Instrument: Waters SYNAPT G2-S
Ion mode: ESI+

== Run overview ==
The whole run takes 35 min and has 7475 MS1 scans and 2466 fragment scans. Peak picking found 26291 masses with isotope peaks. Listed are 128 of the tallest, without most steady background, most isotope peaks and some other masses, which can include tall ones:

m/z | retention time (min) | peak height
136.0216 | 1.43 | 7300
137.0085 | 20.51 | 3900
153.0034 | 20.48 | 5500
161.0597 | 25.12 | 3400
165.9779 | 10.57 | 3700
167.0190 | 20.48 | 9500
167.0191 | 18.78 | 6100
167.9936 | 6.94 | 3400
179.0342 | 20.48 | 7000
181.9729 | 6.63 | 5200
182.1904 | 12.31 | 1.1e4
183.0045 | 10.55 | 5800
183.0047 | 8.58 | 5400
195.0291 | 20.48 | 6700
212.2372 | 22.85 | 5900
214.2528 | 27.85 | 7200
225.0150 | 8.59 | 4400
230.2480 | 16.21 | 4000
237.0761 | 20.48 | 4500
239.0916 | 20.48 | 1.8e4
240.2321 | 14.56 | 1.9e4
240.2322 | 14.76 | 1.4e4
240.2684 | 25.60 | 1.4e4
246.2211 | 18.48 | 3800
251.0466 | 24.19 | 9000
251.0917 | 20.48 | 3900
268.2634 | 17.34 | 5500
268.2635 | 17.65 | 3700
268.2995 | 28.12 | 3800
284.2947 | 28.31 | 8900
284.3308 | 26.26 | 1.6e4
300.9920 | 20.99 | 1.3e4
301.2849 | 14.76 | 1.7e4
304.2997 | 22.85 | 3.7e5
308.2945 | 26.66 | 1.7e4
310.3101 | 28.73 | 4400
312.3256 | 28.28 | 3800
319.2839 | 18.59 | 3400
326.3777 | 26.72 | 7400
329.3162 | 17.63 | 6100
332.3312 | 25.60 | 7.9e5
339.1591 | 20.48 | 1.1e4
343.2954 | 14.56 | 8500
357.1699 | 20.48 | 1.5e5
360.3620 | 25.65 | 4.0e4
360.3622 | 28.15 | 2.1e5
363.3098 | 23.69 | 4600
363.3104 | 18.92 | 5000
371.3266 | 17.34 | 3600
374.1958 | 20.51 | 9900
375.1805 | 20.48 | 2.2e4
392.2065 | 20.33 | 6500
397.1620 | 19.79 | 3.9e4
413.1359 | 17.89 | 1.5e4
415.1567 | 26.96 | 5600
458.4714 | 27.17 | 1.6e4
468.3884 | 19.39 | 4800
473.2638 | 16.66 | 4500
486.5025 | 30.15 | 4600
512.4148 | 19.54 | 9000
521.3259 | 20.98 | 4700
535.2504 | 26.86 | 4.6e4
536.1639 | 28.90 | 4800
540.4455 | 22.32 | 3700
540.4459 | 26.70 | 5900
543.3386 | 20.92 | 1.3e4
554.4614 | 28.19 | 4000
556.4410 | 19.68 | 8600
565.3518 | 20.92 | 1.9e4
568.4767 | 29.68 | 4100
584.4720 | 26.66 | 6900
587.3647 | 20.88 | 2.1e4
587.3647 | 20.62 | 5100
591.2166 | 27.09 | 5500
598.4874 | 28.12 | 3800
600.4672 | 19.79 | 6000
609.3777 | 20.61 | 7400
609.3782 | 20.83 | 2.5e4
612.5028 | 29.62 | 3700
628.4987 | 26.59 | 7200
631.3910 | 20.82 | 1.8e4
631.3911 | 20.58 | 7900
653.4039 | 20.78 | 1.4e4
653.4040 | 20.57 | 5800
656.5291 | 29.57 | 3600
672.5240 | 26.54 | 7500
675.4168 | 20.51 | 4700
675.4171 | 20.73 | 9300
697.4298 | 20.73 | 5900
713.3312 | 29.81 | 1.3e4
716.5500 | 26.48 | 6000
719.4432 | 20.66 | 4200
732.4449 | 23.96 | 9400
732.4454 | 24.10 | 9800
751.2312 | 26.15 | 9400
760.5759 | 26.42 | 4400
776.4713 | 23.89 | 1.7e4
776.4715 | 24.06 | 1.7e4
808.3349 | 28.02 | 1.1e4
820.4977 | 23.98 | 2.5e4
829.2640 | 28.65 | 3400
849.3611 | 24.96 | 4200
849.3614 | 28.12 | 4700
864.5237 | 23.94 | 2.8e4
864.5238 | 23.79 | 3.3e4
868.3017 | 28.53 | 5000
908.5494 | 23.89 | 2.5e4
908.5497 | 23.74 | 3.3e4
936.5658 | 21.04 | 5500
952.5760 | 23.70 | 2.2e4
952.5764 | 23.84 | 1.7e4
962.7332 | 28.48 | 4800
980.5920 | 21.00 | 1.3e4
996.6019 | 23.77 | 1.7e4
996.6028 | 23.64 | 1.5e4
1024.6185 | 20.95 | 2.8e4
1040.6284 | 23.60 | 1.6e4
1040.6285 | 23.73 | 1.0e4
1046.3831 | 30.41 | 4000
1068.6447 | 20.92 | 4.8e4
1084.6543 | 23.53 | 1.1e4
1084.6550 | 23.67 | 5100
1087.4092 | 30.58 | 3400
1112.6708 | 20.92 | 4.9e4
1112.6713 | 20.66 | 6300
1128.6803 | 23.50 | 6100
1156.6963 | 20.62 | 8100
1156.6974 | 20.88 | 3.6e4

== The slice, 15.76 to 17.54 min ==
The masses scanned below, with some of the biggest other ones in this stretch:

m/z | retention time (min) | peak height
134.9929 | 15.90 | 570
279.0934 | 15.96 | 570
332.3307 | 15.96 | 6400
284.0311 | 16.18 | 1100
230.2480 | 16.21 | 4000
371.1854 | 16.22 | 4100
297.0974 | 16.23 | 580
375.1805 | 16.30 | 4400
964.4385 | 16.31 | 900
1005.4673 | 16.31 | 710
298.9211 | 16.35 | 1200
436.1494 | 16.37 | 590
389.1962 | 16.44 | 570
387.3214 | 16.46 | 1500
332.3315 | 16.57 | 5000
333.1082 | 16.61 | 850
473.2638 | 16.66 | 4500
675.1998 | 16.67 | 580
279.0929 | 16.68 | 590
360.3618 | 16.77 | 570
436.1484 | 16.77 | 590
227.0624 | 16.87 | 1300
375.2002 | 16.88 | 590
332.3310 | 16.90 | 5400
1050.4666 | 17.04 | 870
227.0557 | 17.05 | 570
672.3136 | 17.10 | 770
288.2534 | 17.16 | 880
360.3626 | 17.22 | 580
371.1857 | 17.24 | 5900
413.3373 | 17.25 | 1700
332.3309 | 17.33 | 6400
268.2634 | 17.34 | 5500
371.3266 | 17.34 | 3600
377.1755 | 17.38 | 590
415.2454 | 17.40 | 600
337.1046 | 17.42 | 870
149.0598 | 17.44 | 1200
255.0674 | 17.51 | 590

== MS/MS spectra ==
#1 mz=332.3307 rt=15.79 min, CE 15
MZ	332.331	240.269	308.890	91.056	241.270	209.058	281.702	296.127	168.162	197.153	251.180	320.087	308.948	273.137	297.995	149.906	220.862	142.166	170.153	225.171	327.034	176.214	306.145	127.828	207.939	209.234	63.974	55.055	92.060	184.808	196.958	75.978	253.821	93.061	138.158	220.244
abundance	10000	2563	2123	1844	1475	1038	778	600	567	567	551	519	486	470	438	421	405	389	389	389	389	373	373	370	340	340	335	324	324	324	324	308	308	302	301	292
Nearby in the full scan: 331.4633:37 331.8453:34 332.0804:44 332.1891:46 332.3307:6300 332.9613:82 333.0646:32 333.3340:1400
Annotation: [M]+ of C23H42N; a weak lead is Benzyl-dimethyl-tetradecylammonium, CCCCCCCCCCCCCC[N+](C)(C)Cc1ccccc1 or something close to it.

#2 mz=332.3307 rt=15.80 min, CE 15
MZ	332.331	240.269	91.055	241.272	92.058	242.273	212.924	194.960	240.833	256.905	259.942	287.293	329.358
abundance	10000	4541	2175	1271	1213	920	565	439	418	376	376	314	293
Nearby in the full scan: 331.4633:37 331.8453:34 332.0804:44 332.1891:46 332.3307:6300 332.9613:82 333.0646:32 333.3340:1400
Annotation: [M]+ of C23H42N; a weak lead is Benzyl-dimethyl-tetradecylammonium, CCCCCCCCCCCCCC[N+](C)(C)Cc1ccccc1 or something close to it. This scan alone may not settle the call.
Peaks:
332.331 C23H42N+ (precursor)
240.269 C16H34N+ loss of C7H8
91.055 C7H7+

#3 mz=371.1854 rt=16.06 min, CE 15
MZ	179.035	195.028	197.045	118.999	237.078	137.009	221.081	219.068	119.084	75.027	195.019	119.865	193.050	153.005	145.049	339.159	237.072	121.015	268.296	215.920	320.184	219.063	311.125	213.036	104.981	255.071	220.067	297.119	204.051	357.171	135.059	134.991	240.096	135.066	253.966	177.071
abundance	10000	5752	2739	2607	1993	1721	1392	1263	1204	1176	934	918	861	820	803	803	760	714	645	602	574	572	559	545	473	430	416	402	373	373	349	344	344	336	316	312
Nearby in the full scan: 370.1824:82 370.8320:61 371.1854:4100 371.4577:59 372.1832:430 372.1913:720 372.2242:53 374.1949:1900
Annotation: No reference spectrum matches. No formula scored well.

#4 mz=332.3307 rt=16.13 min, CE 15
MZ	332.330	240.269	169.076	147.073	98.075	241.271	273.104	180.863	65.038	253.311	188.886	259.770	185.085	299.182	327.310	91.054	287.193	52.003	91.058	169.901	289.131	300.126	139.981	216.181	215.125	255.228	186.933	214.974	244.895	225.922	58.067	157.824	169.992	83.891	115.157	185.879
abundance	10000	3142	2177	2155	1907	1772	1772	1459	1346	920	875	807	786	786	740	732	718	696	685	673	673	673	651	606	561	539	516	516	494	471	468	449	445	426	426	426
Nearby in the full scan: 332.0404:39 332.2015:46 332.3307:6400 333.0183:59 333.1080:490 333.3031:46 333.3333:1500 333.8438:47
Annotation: [M]+ of C23H42N; a weak lead is Benzyl-dimethyl-tetradecylammonium, CCCCCCCCCCCCCC[N+](C)(C)Cc1ccccc1 or something close to it.

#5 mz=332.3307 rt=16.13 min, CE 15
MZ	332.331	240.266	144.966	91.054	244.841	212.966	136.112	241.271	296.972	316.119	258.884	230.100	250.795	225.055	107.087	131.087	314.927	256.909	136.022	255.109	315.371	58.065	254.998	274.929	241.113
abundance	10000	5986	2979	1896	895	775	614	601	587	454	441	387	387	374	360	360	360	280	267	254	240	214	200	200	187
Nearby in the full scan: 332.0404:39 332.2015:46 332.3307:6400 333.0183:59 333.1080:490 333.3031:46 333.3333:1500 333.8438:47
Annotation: [M]+ of C23H42N; a weak lead is Benzyl-dimethyl-tetradecylammonium, CCCCCCCCCCCCCC[N+](C)(C)Cc1ccccc1 or something close to it. Likely class: Benzene and substituted derivatives.
Peaks:
332.331 C23H42N+ (precursor)
240.266 C16H34N+ loss of C7H8
136.112 C9H14N+
131.087 C10H11+
91.054 C7H7+

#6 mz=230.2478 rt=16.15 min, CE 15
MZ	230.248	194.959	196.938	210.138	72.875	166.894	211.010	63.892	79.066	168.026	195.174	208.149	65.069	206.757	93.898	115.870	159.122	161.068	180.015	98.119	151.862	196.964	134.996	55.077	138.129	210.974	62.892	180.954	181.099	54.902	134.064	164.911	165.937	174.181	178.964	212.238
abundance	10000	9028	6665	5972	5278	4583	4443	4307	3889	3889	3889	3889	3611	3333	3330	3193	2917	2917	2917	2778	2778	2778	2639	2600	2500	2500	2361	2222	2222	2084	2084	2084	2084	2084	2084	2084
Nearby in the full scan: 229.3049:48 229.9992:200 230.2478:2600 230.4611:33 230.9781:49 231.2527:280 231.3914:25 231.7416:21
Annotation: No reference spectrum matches. No formula scored well. Mass differences fit H2O to 212.238.

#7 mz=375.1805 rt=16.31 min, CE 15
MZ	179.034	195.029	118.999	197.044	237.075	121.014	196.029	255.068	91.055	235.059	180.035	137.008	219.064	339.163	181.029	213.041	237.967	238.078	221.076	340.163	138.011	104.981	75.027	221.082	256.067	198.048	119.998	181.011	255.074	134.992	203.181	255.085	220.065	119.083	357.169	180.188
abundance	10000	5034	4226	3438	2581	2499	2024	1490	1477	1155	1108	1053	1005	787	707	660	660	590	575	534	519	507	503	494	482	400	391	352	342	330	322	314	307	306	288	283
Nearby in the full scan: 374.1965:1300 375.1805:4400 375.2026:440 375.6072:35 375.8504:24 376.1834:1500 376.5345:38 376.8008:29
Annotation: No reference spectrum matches. Tentative formulas, best first: C22H23N4O2+ 0.49.

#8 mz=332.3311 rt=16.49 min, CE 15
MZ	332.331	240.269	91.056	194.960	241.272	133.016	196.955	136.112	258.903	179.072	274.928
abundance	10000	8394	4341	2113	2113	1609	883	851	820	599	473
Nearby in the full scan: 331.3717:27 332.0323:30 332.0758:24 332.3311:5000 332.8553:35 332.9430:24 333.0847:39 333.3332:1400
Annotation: Best ion formula, uncertain: C23H42N+. This scan alone may not settle the call.

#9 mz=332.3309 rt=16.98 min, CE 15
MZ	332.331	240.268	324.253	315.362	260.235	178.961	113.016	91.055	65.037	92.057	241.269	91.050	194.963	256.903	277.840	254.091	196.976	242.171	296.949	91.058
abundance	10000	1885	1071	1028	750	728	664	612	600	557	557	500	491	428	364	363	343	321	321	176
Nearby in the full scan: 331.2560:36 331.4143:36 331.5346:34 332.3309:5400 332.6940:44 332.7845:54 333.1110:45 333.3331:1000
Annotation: Likely Benzyl-dimethyl-tetradecylammonium, CCCCCCCCCCCCCC[N+](C)(C)Cc1ccccc1 or a close isomer (C23H42N, [M]+).

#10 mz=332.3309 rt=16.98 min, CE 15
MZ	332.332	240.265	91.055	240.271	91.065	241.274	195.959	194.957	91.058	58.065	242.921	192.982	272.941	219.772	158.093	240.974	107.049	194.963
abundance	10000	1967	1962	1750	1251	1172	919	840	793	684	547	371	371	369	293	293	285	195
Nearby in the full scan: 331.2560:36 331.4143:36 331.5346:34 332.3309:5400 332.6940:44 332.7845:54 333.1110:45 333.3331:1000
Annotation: [M]+ of C23H42N; a weak lead is Benzyl-dimethyl-tetradecylammonium, CCCCCCCCCCCCCC[N+](C)(C)Cc1ccccc1 or something close to it.

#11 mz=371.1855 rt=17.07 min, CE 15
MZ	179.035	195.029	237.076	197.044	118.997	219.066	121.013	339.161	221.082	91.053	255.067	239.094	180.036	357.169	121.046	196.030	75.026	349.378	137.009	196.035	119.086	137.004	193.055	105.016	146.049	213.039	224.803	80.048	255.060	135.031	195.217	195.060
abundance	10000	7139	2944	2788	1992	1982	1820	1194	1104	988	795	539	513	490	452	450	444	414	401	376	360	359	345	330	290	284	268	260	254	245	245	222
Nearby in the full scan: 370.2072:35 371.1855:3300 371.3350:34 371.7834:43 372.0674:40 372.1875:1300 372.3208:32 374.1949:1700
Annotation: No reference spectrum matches. Tentative formulas, best first: C19H31O5S+ 0.10. Mass differences fit CH4O to 339.161.

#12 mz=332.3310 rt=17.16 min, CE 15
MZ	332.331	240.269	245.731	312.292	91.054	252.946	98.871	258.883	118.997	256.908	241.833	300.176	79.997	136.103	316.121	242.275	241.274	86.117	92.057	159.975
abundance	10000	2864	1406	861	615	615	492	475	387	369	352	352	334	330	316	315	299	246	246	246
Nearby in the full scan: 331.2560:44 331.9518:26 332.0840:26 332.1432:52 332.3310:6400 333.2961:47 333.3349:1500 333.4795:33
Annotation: Benzyl-dimethyl-tetradecylammonium, CCCCCCCCCCCCCC[N+](C)(C)Cc1ccccc1 or a close isomer (C23H42N, [M]+).

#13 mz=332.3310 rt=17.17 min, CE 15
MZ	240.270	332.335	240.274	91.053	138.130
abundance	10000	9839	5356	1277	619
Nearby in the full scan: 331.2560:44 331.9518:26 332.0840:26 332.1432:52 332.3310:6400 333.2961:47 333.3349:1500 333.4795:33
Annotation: [M]+ of C23H42N; a weak lead is Benzyl-dimethyl-tetradecylammonium, CCCCCCCCCCCCCC[N+](C)(C)Cc1ccccc1 or something close to it. Likely class: Benzene and substituted derivatives.
Possible structures (probability):
Benzyl-dimethyl-tetradecylammonium, CCCCCCCCCCCCCC[N+](C)(C)Cc1ccccc1 as [M]+, p=0.32
N-benzylhexadecan-1-amine, CCCCCCCCCCCCCCCCNCc1ccccc1 as [M+H]+, p=0.05
not listed, p=0.63
Peaks:
240.270 C16H34N+ loss of C7H8
91.053 C7H7+

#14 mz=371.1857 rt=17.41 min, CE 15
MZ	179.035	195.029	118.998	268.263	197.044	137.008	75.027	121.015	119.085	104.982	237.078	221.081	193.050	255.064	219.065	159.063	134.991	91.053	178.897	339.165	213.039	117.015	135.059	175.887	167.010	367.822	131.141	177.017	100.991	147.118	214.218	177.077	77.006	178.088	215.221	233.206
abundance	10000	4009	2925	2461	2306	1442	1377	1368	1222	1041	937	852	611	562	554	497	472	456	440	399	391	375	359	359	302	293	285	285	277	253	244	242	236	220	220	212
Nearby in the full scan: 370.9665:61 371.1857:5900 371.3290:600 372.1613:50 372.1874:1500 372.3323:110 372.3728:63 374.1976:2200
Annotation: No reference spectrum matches. Tentative formulas, best first: C19H31O5S+ 0.23.

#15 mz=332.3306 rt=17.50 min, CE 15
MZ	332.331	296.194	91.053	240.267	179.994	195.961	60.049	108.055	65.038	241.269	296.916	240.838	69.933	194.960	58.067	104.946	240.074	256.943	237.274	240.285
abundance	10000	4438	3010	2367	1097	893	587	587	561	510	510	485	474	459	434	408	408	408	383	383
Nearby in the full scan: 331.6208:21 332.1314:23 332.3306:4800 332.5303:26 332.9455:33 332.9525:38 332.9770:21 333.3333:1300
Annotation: The ion is C23H42N+.

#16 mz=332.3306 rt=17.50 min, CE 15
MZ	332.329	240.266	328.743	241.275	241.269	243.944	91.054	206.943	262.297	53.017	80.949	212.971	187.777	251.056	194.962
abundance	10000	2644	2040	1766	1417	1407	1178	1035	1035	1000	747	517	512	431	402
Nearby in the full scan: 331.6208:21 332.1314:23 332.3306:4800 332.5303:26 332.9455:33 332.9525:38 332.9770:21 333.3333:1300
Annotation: Benzyl-dimethyl-tetradecylammonium, CCCCCCCCCCCCCC[N+](C)(C)Cc1ccccc1 or a close isomer (C23H42N, [M]+).

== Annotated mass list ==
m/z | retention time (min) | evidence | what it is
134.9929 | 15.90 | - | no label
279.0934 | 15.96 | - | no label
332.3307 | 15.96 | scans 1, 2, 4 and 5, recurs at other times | tentatively Benzyl-dimethyl-tetradecylammonium or an isomer, C23H42N [M]+, usually a lab contaminant (perhaps background, or a peak's tail)
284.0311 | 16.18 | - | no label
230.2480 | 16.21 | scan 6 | no label
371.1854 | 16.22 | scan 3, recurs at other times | no label (perhaps background, or a peak's tail)
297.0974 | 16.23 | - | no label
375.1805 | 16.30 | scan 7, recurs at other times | no label (perhaps background, or a peak's tail)
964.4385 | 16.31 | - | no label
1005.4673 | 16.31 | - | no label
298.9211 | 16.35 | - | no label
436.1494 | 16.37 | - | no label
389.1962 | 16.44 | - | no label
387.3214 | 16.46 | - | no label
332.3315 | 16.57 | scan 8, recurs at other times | tentatively C23H42N+ (perhaps background, or a peak's tail)
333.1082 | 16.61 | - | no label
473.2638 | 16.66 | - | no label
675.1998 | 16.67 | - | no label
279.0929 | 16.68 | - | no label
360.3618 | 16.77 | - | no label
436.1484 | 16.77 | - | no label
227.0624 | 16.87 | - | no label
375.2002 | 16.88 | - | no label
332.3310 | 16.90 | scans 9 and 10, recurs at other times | likely Benzyl-dimethyl-tetradecylammonium or an isomer, C23H42N [M]+, usually a lab contaminant (perhaps background, or a peak's tail)
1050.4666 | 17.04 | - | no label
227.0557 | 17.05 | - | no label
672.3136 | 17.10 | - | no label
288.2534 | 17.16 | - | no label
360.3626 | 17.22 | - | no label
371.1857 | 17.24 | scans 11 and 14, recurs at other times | no label (perhaps background, or a peak's tail)
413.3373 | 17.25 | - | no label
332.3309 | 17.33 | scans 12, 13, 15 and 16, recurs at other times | likely Benzyl-dimethyl-tetradecylammonium or an isomer, C23H42N [M]+, usually a lab contaminant (perhaps background, or a peak's tail)
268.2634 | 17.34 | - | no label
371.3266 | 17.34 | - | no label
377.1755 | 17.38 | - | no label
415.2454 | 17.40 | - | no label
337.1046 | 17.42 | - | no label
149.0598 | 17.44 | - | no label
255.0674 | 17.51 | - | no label